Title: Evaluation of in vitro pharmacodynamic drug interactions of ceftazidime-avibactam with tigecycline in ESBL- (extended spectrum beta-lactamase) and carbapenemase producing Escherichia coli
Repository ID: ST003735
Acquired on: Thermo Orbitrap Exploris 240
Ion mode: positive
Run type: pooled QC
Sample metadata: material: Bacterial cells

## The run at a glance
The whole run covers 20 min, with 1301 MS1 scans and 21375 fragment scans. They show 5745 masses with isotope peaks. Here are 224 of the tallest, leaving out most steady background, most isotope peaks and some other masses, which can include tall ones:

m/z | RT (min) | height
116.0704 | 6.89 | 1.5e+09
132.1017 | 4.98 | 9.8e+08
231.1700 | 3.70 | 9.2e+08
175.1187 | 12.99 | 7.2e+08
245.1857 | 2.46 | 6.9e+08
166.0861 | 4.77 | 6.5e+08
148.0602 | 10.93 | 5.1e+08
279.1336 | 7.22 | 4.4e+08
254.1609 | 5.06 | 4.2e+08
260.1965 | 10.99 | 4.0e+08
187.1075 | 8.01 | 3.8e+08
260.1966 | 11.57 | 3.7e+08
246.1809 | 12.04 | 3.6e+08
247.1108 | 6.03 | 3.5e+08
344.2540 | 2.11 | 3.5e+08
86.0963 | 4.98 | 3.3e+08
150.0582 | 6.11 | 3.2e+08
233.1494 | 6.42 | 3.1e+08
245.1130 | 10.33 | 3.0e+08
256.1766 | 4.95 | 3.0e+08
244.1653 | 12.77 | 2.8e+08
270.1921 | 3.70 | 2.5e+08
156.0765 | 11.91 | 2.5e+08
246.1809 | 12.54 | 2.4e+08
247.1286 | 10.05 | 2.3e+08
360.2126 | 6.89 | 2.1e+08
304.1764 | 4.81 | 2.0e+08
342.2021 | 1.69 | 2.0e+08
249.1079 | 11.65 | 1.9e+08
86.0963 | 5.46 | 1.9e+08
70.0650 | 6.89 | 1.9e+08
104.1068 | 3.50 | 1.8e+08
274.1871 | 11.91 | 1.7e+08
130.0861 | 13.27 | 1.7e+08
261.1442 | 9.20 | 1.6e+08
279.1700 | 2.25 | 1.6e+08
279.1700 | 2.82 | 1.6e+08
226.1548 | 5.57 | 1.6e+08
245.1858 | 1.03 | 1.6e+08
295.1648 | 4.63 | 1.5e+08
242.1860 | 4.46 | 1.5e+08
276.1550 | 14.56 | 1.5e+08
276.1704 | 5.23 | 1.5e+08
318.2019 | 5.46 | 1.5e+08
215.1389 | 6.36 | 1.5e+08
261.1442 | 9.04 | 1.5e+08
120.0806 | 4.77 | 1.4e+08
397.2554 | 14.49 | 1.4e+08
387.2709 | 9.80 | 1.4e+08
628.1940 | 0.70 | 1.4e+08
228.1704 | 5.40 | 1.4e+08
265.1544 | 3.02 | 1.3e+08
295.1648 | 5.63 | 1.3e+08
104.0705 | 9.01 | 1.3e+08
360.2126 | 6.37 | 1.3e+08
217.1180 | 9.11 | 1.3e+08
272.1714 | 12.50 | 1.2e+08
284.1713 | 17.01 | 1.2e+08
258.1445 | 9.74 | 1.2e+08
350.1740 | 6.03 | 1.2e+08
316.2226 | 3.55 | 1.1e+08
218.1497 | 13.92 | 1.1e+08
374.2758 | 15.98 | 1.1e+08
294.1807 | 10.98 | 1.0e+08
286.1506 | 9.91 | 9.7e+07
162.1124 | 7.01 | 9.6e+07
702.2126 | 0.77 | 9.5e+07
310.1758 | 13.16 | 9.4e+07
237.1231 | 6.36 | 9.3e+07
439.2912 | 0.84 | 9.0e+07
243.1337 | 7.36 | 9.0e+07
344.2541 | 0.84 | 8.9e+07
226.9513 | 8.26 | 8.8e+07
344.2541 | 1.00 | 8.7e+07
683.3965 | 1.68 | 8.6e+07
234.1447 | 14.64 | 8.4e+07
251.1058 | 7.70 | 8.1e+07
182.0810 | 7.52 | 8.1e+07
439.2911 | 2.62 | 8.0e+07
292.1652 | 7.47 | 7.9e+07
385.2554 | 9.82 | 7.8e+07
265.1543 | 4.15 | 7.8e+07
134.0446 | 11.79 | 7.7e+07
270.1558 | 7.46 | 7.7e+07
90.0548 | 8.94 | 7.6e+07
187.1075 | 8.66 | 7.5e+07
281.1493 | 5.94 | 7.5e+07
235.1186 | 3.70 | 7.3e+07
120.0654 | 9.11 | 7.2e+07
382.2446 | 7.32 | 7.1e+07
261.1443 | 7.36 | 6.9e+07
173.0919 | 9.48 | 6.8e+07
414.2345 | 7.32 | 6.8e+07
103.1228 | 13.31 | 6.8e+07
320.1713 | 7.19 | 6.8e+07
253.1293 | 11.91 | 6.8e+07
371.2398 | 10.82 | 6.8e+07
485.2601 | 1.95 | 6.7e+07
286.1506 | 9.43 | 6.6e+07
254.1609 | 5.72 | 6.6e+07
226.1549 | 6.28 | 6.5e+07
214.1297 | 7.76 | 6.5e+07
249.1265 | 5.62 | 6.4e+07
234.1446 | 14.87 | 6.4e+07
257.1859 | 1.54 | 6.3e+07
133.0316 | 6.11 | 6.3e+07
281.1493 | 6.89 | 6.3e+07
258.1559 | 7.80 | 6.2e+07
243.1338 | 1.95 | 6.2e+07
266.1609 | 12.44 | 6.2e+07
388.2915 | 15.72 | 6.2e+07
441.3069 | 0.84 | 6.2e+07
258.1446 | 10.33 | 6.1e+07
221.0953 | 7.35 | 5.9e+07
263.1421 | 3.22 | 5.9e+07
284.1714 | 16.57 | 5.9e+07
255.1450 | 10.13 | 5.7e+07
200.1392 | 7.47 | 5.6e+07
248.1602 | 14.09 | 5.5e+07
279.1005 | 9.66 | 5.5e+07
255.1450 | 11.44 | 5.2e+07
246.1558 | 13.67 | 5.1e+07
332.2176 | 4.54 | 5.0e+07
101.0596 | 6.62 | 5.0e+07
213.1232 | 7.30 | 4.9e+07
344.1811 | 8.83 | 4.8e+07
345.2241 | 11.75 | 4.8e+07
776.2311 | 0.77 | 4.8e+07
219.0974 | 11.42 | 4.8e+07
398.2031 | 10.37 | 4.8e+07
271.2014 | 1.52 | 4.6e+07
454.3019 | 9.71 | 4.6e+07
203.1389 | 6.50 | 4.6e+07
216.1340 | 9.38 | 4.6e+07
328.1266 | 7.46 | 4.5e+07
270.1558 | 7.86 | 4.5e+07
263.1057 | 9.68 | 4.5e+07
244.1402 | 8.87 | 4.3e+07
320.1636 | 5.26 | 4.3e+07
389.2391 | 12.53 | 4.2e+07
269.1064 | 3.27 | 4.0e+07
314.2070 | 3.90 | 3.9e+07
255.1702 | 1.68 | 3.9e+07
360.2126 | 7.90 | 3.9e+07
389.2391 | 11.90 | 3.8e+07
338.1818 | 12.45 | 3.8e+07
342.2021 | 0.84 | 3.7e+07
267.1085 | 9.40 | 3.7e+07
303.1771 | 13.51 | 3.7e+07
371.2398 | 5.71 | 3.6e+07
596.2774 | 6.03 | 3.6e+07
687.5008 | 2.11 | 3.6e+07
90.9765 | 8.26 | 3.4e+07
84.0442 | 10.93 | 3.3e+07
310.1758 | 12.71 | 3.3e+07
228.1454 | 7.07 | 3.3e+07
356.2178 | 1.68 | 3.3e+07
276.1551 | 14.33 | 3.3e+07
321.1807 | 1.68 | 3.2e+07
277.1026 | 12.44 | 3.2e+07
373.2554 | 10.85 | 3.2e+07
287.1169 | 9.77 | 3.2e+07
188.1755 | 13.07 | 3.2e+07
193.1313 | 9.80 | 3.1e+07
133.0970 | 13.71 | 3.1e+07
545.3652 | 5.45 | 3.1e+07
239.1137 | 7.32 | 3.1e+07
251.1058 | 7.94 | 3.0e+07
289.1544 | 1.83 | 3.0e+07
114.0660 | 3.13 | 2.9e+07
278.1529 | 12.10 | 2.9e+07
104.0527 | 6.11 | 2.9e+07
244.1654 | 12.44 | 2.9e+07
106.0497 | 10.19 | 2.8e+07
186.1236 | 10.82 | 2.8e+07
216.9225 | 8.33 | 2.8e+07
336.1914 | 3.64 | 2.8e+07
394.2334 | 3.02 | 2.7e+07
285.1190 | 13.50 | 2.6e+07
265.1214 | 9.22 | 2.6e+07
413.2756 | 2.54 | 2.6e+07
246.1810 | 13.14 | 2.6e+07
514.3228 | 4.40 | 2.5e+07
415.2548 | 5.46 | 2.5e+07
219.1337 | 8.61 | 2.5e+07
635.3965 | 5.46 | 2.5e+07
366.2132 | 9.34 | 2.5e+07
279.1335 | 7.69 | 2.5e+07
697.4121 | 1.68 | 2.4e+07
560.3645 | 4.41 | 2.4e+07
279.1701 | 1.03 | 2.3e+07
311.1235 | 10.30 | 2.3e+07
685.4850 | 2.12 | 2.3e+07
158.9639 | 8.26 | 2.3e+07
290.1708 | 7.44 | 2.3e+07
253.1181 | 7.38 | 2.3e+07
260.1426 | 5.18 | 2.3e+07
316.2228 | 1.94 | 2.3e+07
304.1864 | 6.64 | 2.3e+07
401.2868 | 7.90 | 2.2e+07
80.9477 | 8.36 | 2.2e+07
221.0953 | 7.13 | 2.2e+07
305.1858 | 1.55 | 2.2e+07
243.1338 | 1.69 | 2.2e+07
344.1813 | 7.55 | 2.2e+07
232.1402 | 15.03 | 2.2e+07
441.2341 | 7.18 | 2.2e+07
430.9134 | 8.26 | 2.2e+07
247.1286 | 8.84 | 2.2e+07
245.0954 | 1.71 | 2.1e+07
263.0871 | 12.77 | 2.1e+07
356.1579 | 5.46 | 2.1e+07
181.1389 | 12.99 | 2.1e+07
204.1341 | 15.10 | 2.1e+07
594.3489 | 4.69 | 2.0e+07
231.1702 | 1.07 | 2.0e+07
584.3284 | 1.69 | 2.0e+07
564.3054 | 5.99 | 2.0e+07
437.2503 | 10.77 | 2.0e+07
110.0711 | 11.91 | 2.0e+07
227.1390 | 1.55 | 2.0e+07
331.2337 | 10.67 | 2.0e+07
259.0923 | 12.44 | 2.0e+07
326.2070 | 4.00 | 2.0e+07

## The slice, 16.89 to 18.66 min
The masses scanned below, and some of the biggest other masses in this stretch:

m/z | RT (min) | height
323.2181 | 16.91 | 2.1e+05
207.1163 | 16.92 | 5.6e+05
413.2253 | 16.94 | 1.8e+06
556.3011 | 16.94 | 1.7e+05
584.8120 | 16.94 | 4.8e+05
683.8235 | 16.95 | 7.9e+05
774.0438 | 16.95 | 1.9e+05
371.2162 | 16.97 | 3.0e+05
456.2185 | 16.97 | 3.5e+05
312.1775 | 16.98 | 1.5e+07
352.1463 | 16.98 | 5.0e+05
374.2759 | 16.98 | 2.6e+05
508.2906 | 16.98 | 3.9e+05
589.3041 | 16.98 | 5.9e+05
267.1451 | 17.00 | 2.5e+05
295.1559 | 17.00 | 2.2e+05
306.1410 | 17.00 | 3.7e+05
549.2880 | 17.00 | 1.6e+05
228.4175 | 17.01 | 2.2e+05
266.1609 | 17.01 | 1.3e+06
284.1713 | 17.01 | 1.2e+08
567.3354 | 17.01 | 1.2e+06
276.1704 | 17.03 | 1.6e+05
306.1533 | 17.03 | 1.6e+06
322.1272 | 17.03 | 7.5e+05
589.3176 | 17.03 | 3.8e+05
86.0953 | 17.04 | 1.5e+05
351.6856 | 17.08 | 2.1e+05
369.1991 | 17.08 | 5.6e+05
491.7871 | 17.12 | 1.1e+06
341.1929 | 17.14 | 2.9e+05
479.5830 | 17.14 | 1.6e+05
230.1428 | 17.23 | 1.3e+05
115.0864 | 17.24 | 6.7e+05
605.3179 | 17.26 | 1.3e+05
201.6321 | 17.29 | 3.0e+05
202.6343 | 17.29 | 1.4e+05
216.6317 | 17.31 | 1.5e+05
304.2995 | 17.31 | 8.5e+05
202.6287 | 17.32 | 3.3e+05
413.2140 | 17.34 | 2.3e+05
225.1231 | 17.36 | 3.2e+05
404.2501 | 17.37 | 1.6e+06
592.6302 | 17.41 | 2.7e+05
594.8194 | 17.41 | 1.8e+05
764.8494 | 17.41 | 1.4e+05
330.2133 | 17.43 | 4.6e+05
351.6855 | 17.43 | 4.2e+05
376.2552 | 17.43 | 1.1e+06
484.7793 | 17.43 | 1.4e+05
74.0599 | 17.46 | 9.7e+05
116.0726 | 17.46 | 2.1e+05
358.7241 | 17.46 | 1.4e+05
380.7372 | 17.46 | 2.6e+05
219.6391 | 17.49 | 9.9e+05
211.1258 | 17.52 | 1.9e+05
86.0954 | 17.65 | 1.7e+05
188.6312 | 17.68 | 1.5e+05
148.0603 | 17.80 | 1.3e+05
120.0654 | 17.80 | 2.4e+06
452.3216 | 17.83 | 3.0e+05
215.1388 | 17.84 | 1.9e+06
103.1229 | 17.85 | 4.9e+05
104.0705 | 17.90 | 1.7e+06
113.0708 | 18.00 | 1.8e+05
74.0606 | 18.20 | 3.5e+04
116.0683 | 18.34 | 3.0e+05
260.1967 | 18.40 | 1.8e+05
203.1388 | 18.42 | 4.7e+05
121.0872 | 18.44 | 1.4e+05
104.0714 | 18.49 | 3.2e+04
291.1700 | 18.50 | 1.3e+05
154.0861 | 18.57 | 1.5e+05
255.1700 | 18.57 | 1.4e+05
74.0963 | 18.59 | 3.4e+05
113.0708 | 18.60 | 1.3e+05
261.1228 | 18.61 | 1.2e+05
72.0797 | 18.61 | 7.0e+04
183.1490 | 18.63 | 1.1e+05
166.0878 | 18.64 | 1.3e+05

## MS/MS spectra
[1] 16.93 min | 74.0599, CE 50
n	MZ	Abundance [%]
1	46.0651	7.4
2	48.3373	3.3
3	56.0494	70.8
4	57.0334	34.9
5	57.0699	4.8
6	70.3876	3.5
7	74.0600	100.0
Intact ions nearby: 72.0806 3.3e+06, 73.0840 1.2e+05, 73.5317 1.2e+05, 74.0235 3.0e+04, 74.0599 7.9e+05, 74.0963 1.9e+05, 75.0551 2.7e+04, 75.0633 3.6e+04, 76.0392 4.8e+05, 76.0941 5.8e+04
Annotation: C3H8NO+; most likely C3H7NO as [M+H]+. No structure assigned. Estimated probability 0.89.
Assigned peaks:
  m/z 74.0600 precursor
  m/z 57.0334 C3H5O+ loss of NH3
  m/z 56.0494 C3H6N+ loss of H2O
  m/z 46.0651 C2H8N+ loss of CO
Ranked candidates for C3H7NO [M+H]+:
  Aminoacetone, CC(=O)CN (39%)
  Propanamide, CCC(N)=O (9%)
  2-aminoprop-2-en-1-ol, C=C(N)CO (3%)
  not listed (49%)

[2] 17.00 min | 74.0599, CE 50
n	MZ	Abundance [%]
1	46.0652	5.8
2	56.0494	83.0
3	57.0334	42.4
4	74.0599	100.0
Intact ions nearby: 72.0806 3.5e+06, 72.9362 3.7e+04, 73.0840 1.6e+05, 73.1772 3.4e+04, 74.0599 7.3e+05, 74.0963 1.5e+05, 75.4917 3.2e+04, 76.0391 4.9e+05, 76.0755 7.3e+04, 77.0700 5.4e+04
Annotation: C3H8NO+; most likely C3H7NO as [M+H]+. No structure assigned. Estimated probability 0.89.
Assigned peaks:
  m/z 74.0599 precursor
  m/z 57.0334 C3H5O+ loss of NH3
  m/z 56.0494 C3H6N+ loss of H2O
  m/z 46.0652 C2H8N+ loss of CO
Ranked candidates for C3H7NO [M+H]+:
  Aminoacetone, CC(=O)CN (39%)
  Propanamide, CCC(N)=O (9%)
  2-aminoprop-2-en-1-ol, C=C(N)CO (3%)
  not listed (49%)

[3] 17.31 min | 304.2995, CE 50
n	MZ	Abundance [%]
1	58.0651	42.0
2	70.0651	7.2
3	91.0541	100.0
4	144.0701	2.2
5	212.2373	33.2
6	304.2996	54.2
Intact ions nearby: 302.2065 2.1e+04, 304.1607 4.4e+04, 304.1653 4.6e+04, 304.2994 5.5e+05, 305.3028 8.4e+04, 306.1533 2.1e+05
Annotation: The ion is C21H38N+. Estimated probability 1.00. Likely class: Benzene and substituted derivatives.
Assigned peaks:
  m/z 304.2996 precursor
  m/z 212.2373 C14H30N+ loss of C7H8
  m/z 91.0541 C7H7+
  m/z 70.0651 C4H8N+
  m/z 58.0651 C3H8N+

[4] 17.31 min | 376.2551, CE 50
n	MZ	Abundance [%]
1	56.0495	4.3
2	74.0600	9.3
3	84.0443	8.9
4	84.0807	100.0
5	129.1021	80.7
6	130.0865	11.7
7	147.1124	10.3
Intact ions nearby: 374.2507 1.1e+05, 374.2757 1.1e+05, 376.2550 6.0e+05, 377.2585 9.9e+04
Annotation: C16H34N5O5+; most likely C16H33N5O5 as [M+H]+. No structure assigned. Estimated probability 0.99. Likely class: Polypeptides.
Assigned peaks:
  m/z 147.1124 C6H15N2O2+
  m/z 130.0865 C6H12NO2+
  m/z 129.1021 C6H13N2O+
  m/z 84.0807 C5H10N+
  m/z 84.0443 C4H6NO+
  m/z 74.0600 C3H8NO+
  m/z 56.0495 C3H6N+
Ranked candidates for C16H33N5O5 [M+H]+:
  lysylthreonyllysine, CC(O)C(NC(=O)C(N)CCCCN)C(=O)NC(CCCCN)C(=O)O (21%)
  threonyllysyllysine, CC(O)C(N)C(=O)NC(CCCCN)C(=O)NC(CCCCN)C(=O)O (6%)
  not listed (73%)

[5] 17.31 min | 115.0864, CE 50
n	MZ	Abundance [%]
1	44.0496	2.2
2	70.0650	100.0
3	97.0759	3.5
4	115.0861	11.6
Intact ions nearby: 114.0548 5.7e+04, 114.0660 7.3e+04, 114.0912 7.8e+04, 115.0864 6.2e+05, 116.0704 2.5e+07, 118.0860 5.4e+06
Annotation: The ion is C5H11N2O+. Estimated probability 1.00. Likely class: Carboxylic acids and derivatives.
Assigned peaks:
  m/z 115.0861 precursor
  m/z 70.0650 C4H8N+ loss of CH3NO
Ranked candidates:
  3-aminopiperidin-2-one, NC1CCCNC1=O as [M+H]+ (22%)
  Ornithine, NCCCC(N)C(=O)O as [M+H-H2O]+ (16%)
  prolinamide, NC(=O)C1CCCN1 as [M+H]+ (4%)
  not listed (58%)

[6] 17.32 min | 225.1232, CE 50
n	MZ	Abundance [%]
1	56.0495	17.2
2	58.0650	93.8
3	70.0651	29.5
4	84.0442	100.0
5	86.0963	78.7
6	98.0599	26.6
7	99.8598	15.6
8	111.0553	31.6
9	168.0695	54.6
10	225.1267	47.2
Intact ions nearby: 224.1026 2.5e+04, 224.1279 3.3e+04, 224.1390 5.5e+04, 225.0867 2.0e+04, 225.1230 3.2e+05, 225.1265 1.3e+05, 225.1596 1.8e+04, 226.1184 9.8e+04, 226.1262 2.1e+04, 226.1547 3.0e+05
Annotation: The ion is C11H17N2O3+. Estimated probability 0.99.
Assigned peaks:
  m/z 111.0553 C5H7N2O+
  m/z 98.0599 C5H8NO+
  m/z 86.0963 C5H12N+
  m/z 84.0442 C4H6NO+
  m/z 70.0651 C4H8N+
  m/z 58.0650 C3H8N+
  m/z 56.0495 C3H6N+

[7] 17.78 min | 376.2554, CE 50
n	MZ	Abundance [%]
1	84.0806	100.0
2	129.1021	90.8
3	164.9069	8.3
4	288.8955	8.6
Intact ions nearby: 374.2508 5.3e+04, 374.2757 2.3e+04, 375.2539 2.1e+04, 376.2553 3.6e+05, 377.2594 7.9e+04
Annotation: Best ion formula, uncertain: C16H34N5O5+. Estimated probability 0.54.
Assigned peaks:
  m/z 129.1021 C6H13N2O+
  m/z 84.0806 C5H10N+
Ranked candidates for C16H33N5O5 [M+H]+:
  Lys-Lys-Thr, CC(O)C(NC(=O)C(CCCCN)NC(=O)C(N)CCCCN)C(=O)O (11%)
  threonyllysyllysine, CC(O)C(N)C(=O)NC(CCCCN)C(=O)NC(CCCCN)C(=O)O (6%)
  lysylthreonyllysine, CC(O)C(NC(=O)C(N)CCCCN)C(=O)NC(CCCCN)C(=O)O (4%)
  not listed (79%)

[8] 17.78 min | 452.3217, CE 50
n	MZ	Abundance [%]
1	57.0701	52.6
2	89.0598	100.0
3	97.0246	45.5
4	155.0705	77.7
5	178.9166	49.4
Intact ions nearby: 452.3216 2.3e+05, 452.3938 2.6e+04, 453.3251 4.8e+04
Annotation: Likely Bis[2-(2-butoxyethoxy)ethyl] hexandioate, CCCCOCCOCCOC(=O)CCCCC(=O)OCCOCCOCCCC or a close isomer (C22H42O8, [M+NH4]+). Estimated probability 0.71.
Assigned peaks:
  m/z 155.0705 C8H11O3+
  m/z 89.0598 C4H9O2+
  m/z 57.0701 C4H9+
Ranked candidates for C22H42O8 [M+NH4]+:
  Bis[2-(2-butoxyethoxy)ethyl] hexandioate, CCCCOCCOCCOC(=O)CCCCC(=O)OCCOCCOCCCC (46%)
  CCCCCCCCCCCC(=O)OCC(O)C1OCC(OCCO)C1OCCO (5%)
  not listed (49%)

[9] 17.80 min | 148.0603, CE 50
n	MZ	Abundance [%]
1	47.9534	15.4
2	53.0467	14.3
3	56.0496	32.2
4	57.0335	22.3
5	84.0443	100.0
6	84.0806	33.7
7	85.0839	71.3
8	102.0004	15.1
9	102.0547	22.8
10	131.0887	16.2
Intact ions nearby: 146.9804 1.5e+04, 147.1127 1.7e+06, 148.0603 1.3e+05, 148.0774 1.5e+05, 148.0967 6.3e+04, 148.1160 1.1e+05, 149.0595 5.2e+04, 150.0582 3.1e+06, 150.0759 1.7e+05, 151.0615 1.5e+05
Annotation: [M+H]+ of C5H9NO4, probably glutamic acid, NC(CCC(=O)O)C(=O)O. Estimated probability 0.89. Likely class: Carboxylic acids and derivatives. The spectrum may be mixed.
Assigned peaks:
  m/z 102.0547 C4H8NO2+ loss of CH2O2
  m/z 84.0443 C4H6NO+ loss of CH2O2 + H2O
  m/z 57.0335 C3H5O+ loss of C2H5NO3
  m/z 56.0496 C3H6N+ loss of C2H4O4
Ranked candidates for C5H9NO4 [M+H]+:
  glutamic acid, NC(CCC(=O)O)C(=O)O (89%)
  not listed (11%)

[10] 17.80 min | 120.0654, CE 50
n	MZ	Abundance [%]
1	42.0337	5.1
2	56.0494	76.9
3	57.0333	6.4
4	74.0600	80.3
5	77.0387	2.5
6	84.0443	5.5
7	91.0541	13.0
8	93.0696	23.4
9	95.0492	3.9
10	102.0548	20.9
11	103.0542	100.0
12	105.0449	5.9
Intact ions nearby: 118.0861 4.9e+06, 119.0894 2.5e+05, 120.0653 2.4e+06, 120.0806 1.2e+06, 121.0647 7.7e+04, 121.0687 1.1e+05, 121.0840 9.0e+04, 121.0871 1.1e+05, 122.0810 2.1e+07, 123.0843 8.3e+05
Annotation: The ion is C4H10NO3+. Estimated probability 1.00. Likely class: Carboxylic acids and derivatives.
Assigned peaks:
  m/z 102.0548 C4H8NO2+ loss of H2O
  m/z 84.0443 C4H6NO+ loss of 2 H2O
  m/z 74.0600 C3H8NO+ loss of CH2O2
  m/z 57.0333 C3H5O+ loss of CH5NO2
  m/z 56.0494 C3H6N+ loss of CH2O2 + H2O
  m/z 42.0337 C2H4N+ loss of C2H6O3

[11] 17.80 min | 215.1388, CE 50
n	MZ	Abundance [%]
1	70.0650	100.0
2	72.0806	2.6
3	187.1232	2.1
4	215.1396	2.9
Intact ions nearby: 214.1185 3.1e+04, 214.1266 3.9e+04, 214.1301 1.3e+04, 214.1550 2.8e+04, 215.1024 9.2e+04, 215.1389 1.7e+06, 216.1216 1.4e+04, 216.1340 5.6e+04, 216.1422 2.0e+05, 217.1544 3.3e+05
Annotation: Likely H-Pro-Val-OH, CC(C)C(NC(=O)C1CCCN1)C(=O)O or a close isomer (C10H18N2O3, [M+H]+). Estimated probability 0.78. Likely class: Carboxylic acids and derivatives.
Assigned peaks:
  m/z 215.1396 precursor
  m/z 70.0650 C4H8N+

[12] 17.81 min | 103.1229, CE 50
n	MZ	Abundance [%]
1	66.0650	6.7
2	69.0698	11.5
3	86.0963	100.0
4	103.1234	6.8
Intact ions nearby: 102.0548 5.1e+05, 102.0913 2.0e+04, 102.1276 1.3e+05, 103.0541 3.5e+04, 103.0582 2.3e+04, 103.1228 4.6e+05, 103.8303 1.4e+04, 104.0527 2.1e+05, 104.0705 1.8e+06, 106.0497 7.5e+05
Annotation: C5H15N2+; most likely C5H14N2 as [M+H]+. No structure assigned. Estimated probability 0.88.
Assigned peaks:
  m/z 103.1234 precursor
  m/z 86.0963 C5H12N+ loss of NH3
Ranked candidates for C5H14N2 [M+H]+:
  Cadaverine, NCCCCCN (37%)
  N'-methyl-N'-propan-2-ylmethanediamine, CC(C)N(C)CN (14%)
  2-methylbutane-1,1-diamine, CCC(C)C(N)N (7%)
  Dimethylaminopropylamine, CN(C)CCCN (6%)
  not listed (36%)

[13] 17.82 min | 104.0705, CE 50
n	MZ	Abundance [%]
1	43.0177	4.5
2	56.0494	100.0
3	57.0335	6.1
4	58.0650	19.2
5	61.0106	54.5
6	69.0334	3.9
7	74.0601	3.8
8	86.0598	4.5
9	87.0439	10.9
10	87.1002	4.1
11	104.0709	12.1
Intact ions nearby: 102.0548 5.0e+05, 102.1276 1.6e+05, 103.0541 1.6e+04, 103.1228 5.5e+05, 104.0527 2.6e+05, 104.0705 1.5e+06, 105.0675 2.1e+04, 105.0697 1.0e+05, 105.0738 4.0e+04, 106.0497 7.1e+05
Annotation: C4H10NO2+; most likely C4H9NO2 as [M+H]+. No structure assigned. Estimated probability 0.86.
Assigned peaks:
  m/z 104.0709 precursor
  m/z 87.0439 C4H7O2+ loss of NH3
  m/z 86.0598 C4H8NO+ loss of H2O
  m/z 58.0650 C3H8N+ loss of CH2O2
  m/z 57.0335 C3H5O+ loss of CH5NO
  m/z 56.0494 C3H6N+ loss of CH4O2
  m/z 43.0177 C2H3O+ loss of C2H7NO
Ranked candidates for C4H9NO2 [M+H]+:
  (3-aminooxetan-3-yl)methanol, NC1(CO)COC1 (11%)
  not listed (89%)

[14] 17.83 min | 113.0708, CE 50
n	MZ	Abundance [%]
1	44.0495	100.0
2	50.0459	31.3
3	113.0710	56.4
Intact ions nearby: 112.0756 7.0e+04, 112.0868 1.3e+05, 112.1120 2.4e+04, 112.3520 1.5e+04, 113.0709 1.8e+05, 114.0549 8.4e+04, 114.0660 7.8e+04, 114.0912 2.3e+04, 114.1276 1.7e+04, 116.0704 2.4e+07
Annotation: C5H9N2O+; most likely C5H8N2O as [M+H]+. No structure assigned. This scan alone may not settle the call. Estimated probability 0.80.
Assigned peaks:
  m/z 113.0710 precursor
  m/z 44.0495 C2H6N+ loss of C3H3NO
Ranked candidates for C5H8N2O [M+H]+:
  2,4-dimethyl-1,2-dihydroimidazol-5-one, CC1=NC(C)NC1=O (21%)
  1,2-dimethylimidazol-4-ol, Cc1nc(O)cn1C (6%)
  not listed (73%)

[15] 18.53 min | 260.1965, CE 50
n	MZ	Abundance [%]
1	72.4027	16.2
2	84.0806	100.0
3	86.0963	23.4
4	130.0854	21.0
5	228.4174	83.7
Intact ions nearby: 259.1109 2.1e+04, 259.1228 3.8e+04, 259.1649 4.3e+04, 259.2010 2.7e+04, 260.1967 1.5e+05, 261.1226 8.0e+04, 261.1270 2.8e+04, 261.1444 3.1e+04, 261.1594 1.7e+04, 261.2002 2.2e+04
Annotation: C12H26N3O3+; most likely C12H25N3O3 as [M+H]+. No structure assigned. Estimated probability 0.97. Likely class: Carboxylic acids and derivatives.
Assigned peaks:
  m/z 130.0854 C6H12NO2+
  m/z 86.0963 C5H12N+
  m/z 84.0806 C5H10N+
Ranked candidates for C12H25N3O3 [M+H]+:
  leucyllysine, CC(C)CC(N)C(=O)NC(CCCCN)C(=O)O (10%)
  2-amino-6-[(2-amino-4-methylpentanoyl)amino]hexanoic acid, CC(C)CC(N)C(=O)NCCCCC(N)C(=O)O (5%)
  not listed (85%)

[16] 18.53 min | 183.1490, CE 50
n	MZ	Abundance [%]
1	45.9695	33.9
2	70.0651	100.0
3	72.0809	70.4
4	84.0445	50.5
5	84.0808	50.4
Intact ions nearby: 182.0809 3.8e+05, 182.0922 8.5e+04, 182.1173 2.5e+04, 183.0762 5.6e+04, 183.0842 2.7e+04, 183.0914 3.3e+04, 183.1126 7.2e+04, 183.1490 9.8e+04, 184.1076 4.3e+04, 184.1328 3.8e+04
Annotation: C10H19N2O+; most likely C10H18N2O as [M+H]+. No structure assigned. Estimated probability 0.90. The spectrum may be mixed.
Assigned peaks:
  m/z 84.0808 C5H10N+ loss of C5H9NO
  m/z 84.0445 C4H6NO+ loss of C6H13N
  m/z 72.0809 C4H10N+
  m/z 70.0651 C4H8N+

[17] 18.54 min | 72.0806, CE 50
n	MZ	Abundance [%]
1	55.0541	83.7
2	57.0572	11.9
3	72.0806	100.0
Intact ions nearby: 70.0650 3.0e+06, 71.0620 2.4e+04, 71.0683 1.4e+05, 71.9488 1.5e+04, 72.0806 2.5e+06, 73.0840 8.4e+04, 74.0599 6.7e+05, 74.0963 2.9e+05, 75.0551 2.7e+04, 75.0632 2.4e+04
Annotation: The ion is C4H10N+. Possibly formed in the source. Estimated probability 1.00.
Assigned peaks:
  m/z 72.0806 precursor
  m/z 55.0541 C4H7+ loss of NH3

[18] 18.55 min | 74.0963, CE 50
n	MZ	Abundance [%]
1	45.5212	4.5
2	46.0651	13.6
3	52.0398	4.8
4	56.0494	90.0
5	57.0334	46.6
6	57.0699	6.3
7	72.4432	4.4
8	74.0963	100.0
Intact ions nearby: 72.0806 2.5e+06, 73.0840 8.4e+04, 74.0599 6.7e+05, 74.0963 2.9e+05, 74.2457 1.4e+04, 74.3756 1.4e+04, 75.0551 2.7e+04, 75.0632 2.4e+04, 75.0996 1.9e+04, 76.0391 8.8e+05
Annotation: C4H12N+; most likely C4H11N as [M+H]+. No structure assigned. The spectrum may be mixed.

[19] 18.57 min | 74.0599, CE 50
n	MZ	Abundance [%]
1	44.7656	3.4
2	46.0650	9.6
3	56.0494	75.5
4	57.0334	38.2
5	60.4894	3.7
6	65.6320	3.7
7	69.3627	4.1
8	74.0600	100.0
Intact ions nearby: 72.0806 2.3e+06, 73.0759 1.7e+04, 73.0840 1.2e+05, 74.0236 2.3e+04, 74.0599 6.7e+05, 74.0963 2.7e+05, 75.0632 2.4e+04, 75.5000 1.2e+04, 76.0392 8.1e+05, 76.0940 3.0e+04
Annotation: C3H8NO+; most likely C3H7NO as [M+H]+. No structure assigned. Estimated probability 0.89.
Assigned peaks:
  m/z 74.0600 precursor
  m/z 57.0334 C3H5O+ loss of NH3
  m/z 56.0494 C3H6N+ loss of H2O
  m/z 46.0650 C2H8N+ loss of CO
Ranked candidates for C3H7NO [M+H]+:
  Aminoacetone, CC(=O)CN (39%)
  Propanamide, CCC(N)=O (9%)
  2-aminoprop-2-en-1-ol, C=C(N)CO (3%)
  not listed (49%)

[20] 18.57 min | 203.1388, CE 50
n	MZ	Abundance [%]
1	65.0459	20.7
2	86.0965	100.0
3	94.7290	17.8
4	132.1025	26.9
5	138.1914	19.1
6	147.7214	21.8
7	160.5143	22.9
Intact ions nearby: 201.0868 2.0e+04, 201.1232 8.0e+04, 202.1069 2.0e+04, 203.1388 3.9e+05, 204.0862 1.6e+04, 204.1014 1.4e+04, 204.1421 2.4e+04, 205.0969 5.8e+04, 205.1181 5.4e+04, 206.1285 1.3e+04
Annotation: C9H19N2O3+; most likely C9H18N2O3 as [M+H]+. No structure assigned. Estimated probability 0.83. Likely class: Carboxylic acids and derivatives.
Assigned peaks:
  m/z 132.1025 C6H14NO2+ loss of C3H5NO
  m/z 86.0965 C5H12N+
Ranked candidates for C9H18N2O3 [M+H]+:
  Ala-Leu, CC(C)CC(NC(=O)C(C)N)C(=O)O (37%)
  Ala-Ile, CCC(C)C(NC(=O)C(C)N)C(=O)O (6%)
  Leu-ala, CC(C)CC(N)C(=O)NC(C)C(=O)O (4%)
  not listed (53%)

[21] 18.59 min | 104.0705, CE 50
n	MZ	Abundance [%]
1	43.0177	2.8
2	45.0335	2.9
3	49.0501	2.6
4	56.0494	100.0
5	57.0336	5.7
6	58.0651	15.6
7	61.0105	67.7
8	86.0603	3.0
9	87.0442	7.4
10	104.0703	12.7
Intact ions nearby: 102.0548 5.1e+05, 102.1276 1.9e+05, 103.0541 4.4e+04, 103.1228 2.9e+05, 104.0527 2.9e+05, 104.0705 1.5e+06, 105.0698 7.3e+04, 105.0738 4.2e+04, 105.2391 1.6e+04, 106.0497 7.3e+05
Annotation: C4H10NO2+; most likely C4H9NO2 as [M+H]+. No structure assigned. Estimated probability 0.86.
Assigned peaks:
  m/z 104.0703 precursor
  m/z 87.0442 C4H7O2+ loss of NH3
  m/z 58.0651 C3H8N+ loss of CH2O2
  m/z 57.0336 C3H5O+ loss of CH5NO
  m/z 56.0494 C3H6N+ loss of CH4O2
Ranked candidates for C4H9NO2 [M+H]+:
  (3-aminooxetan-3-yl)methanol, NC1(CO)COC1 (11%)
  not listed (89%)

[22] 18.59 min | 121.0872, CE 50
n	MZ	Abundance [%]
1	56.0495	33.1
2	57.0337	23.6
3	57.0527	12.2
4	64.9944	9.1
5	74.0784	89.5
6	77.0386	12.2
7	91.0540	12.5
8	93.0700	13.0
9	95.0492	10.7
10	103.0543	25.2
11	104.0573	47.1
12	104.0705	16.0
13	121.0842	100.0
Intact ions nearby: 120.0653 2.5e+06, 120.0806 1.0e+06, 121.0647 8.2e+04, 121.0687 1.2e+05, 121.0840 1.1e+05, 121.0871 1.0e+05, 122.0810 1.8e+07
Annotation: Small ions: 93.0700 C7H9+, 91.0540 C7H7+, 77.0386 C6H5+, 56.0495 C3H6N+. The spectrum may be mixed.

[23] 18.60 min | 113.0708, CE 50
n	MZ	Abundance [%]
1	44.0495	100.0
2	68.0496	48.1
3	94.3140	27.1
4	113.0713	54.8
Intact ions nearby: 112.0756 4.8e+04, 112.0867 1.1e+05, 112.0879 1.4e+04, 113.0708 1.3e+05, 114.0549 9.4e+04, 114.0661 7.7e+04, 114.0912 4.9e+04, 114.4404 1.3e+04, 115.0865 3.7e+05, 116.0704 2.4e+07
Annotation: C5H9N2O+; most likely C5H8N2O as [M+H]+. No structure assigned. Estimated probability 0.77.
Assigned peaks:
  m/z 113.0713 precursor
  m/z 68.0496 C4H6N+ loss of CH3NO
  m/z 44.0495 C2H6N+ loss of C3H3NO
Ranked candidates for C5H8N2O [M+H]+:
  2,4-dimethyl-1,2-dihydroimidazol-5-one, CC1=NC(C)NC1=O (21%)
  3-imino-1-methylpyrrolidin-2-one, CN1CCC(=N)C1=O (3%)
  not listed (76%)

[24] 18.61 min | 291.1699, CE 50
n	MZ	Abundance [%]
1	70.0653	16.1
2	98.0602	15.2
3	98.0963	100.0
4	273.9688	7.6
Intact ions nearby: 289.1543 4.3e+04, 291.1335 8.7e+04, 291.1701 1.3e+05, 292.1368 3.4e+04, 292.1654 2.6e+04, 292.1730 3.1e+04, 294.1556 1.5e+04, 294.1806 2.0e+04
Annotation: [M+H]+ of C16H22N2O3; a weak lead is ethyl piperidinoacetylaminobenzoate, CCOC(=O)c1ccc(NC(=O)CN2CCCCC2)cc1 or something close to it. Estimated probability 0.52. Likely class: Benzene and substituted derivatives.
Assigned peaks:
  m/z 98.0963 C6H12N+
  m/z 98.0602 C5H8NO+
  m/z 70.0653 C4H8N+
Ranked candidates for C16H22N2O3 [M+H]+:
  ethyl piperidinoacetylaminobenzoate, CCOC(=O)c1ccc(NC(=O)CN2CCCCC2)cc1 (42%)
  CN1CCCCC1C(=O)NC(Cc1ccccc1)C(=O)O (5%)
  not listed (53%)

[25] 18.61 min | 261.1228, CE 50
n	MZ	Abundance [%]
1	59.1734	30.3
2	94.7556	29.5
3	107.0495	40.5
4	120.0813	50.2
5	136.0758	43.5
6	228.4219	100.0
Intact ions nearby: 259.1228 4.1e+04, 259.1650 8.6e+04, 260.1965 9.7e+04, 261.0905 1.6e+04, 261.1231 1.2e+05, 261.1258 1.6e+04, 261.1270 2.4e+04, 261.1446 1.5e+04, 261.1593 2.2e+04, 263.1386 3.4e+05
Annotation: The ion is C14H17N2O3+. Much of the strong signal is not assigned to this ion.

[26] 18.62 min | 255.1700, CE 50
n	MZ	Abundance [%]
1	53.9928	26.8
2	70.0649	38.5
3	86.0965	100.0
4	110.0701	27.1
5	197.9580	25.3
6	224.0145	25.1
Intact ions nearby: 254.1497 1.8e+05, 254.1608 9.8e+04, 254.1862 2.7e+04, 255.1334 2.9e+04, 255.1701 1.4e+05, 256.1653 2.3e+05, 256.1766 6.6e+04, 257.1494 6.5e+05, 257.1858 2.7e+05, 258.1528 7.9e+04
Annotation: Best ion formula, uncertain: C13H23N2O3+. Estimated probability 0.73.
Assigned peaks:
  m/z 86.0965 C5H12N+
  m/z 70.0649 C4H8N+

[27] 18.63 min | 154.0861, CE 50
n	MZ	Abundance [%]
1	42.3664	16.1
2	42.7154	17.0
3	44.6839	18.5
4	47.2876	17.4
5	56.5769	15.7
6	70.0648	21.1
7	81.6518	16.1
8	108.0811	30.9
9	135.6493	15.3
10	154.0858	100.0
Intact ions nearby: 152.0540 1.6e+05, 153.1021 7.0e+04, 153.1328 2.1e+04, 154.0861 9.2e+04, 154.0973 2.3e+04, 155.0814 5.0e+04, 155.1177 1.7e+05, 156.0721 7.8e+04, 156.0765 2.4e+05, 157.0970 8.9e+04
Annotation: The ion is C8H12NO2+. This scan alone may not settle the call.

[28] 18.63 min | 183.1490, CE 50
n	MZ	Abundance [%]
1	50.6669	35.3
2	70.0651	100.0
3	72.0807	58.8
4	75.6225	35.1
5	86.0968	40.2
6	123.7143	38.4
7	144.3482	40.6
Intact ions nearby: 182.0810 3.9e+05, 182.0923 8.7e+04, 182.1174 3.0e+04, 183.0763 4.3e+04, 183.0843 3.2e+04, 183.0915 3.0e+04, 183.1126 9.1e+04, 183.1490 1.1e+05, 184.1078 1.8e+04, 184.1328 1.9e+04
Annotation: The ion is C10H19N2O+. Estimated probability 1.00. Likely class: Carboxylic acids and derivatives. The spectrum may be mixed.
Assigned peaks:
  m/z 86.0968 C5H12N+ loss of C5H7NO
  m/z 72.0807 C4H10N+
  m/z 70.0651 C4H8N+

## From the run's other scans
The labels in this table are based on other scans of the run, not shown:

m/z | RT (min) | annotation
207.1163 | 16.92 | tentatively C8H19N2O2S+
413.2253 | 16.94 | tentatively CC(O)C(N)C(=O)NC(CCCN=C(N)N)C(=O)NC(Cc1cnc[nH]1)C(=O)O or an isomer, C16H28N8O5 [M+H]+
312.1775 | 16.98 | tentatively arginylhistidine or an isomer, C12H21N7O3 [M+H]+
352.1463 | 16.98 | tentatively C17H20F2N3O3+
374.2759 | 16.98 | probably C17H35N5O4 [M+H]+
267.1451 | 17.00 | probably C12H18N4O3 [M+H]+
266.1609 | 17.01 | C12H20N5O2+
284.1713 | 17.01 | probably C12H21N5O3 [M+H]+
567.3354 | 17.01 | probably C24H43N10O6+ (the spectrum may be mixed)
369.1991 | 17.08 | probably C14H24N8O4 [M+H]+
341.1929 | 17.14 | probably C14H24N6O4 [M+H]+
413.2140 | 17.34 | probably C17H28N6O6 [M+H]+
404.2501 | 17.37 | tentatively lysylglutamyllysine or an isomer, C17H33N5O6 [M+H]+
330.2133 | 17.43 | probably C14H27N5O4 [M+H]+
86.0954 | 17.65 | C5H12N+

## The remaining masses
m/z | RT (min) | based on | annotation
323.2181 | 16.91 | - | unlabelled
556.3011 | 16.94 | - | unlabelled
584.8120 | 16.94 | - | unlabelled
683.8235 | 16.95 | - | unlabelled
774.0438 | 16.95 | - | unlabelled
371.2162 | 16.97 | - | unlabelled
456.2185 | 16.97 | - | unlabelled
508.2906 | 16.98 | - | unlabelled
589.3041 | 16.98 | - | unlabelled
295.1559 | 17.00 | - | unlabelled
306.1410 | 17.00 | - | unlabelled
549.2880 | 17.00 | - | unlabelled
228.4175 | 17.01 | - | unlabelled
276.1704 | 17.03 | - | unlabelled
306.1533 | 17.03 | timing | probably [M+Na]+ of the molecule that gives 284.1713 (C12H21N5O3)
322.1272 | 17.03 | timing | probably [M+K]+ of the molecule that gives 284.1713 (C12H21N5O3)
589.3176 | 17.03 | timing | probably [2M+Na]+ of the molecule that gives 284.1713 (C12H21N5O3)
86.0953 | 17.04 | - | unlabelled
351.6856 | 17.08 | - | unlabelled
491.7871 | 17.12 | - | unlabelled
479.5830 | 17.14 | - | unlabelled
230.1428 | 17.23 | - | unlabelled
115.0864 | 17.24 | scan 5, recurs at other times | C5H11N2O+ (perhaps background, or a peak's tail)
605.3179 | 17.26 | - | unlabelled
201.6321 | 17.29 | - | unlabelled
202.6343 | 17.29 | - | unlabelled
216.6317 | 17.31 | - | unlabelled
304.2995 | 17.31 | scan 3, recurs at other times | C21H38N+ (perhaps background, or a peak's tail)
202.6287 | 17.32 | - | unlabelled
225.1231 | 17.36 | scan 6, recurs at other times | C11H17N2O3+ (perhaps background, or a peak's tail)
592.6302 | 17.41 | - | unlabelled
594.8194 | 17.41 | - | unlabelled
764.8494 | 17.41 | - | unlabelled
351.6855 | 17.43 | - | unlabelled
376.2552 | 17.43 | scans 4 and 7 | probably C16H33N5O5 [M+H]+
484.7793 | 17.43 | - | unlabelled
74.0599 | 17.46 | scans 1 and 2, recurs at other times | probably C3H7NO [M+H]+ (perhaps background, or a peak's tail)
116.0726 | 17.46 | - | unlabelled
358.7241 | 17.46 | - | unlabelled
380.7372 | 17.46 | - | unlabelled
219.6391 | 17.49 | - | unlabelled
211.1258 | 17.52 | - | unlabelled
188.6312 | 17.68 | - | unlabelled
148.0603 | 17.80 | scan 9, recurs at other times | likely glutamic acid, C5H9NO4 [M+H]+ (the spectrum may be mixed) (perhaps background, or a peak's tail)
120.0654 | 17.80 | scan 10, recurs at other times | C4H10NO3+ (perhaps background, or a peak's tail)
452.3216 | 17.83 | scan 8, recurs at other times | likely Bis[2-(2-butoxyethoxy)ethyl] hexandioate or an isomer, C22H42O8 [M+NH4]+, usually a lab contaminant (perhaps background, or a peak's tail)
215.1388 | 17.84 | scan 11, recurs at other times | likely H-Pro-Val-OH or an isomer, C10H18N2O3 [M+H]+ (perhaps background, or a peak's tail)
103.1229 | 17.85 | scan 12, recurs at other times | probably C5H14N2 [M+H]+ (perhaps background, or a peak's tail)
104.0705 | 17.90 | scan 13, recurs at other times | probably C4H9NO2 [M+H]+ (perhaps background, or a peak's tail)
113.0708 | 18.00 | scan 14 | probably C5H8N2O [M+H]+
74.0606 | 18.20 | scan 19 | probably C3H7NO [M+H]+
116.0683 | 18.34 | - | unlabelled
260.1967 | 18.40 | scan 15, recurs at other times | probably C12H25N3O3 [M+H]+ (perhaps background, or a peak's tail)
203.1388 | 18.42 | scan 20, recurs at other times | probably C9H18N2O3 [M+H]+ (perhaps background, or a peak's tail)
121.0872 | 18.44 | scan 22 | unlabelled
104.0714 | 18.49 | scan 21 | probably C4H9NO2 [M+H]+
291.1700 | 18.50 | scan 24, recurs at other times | tentatively ethyl piperidinoacetylaminobenzoate or an isomer, C16H22N2O3 [M+H]+ (perhaps background, or a peak's tail)
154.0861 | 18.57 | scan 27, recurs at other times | probably C8H12NO2+ (perhaps background, or a peak's tail)
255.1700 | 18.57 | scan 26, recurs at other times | tentatively C13H23N2O3+ (perhaps background, or a peak's tail)
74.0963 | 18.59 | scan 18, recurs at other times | probably C4H11N [M+H]+ (the spectrum may be mixed) (perhaps background, or a peak's tail)
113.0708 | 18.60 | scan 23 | probably C5H8N2O [M+H]+
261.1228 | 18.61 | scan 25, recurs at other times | probably C14H17N2O3+ (the spectrum may be mixed) (perhaps background, or a peak's tail)
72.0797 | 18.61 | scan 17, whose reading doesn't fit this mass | unlabelled
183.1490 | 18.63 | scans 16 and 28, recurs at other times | probably C10H18N2O [M+H]+ (the spectrum may be mixed) (perhaps background, or a peak's tail)
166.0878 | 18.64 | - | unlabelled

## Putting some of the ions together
- At 17.01 min, 4 masses probably come from one molecule, C12H21N5O3: 284.1713 [M+H]+, 306.1533 [M+Na]+, 322.1272 [M+K]+ and 589.3176 [2M+Na]+.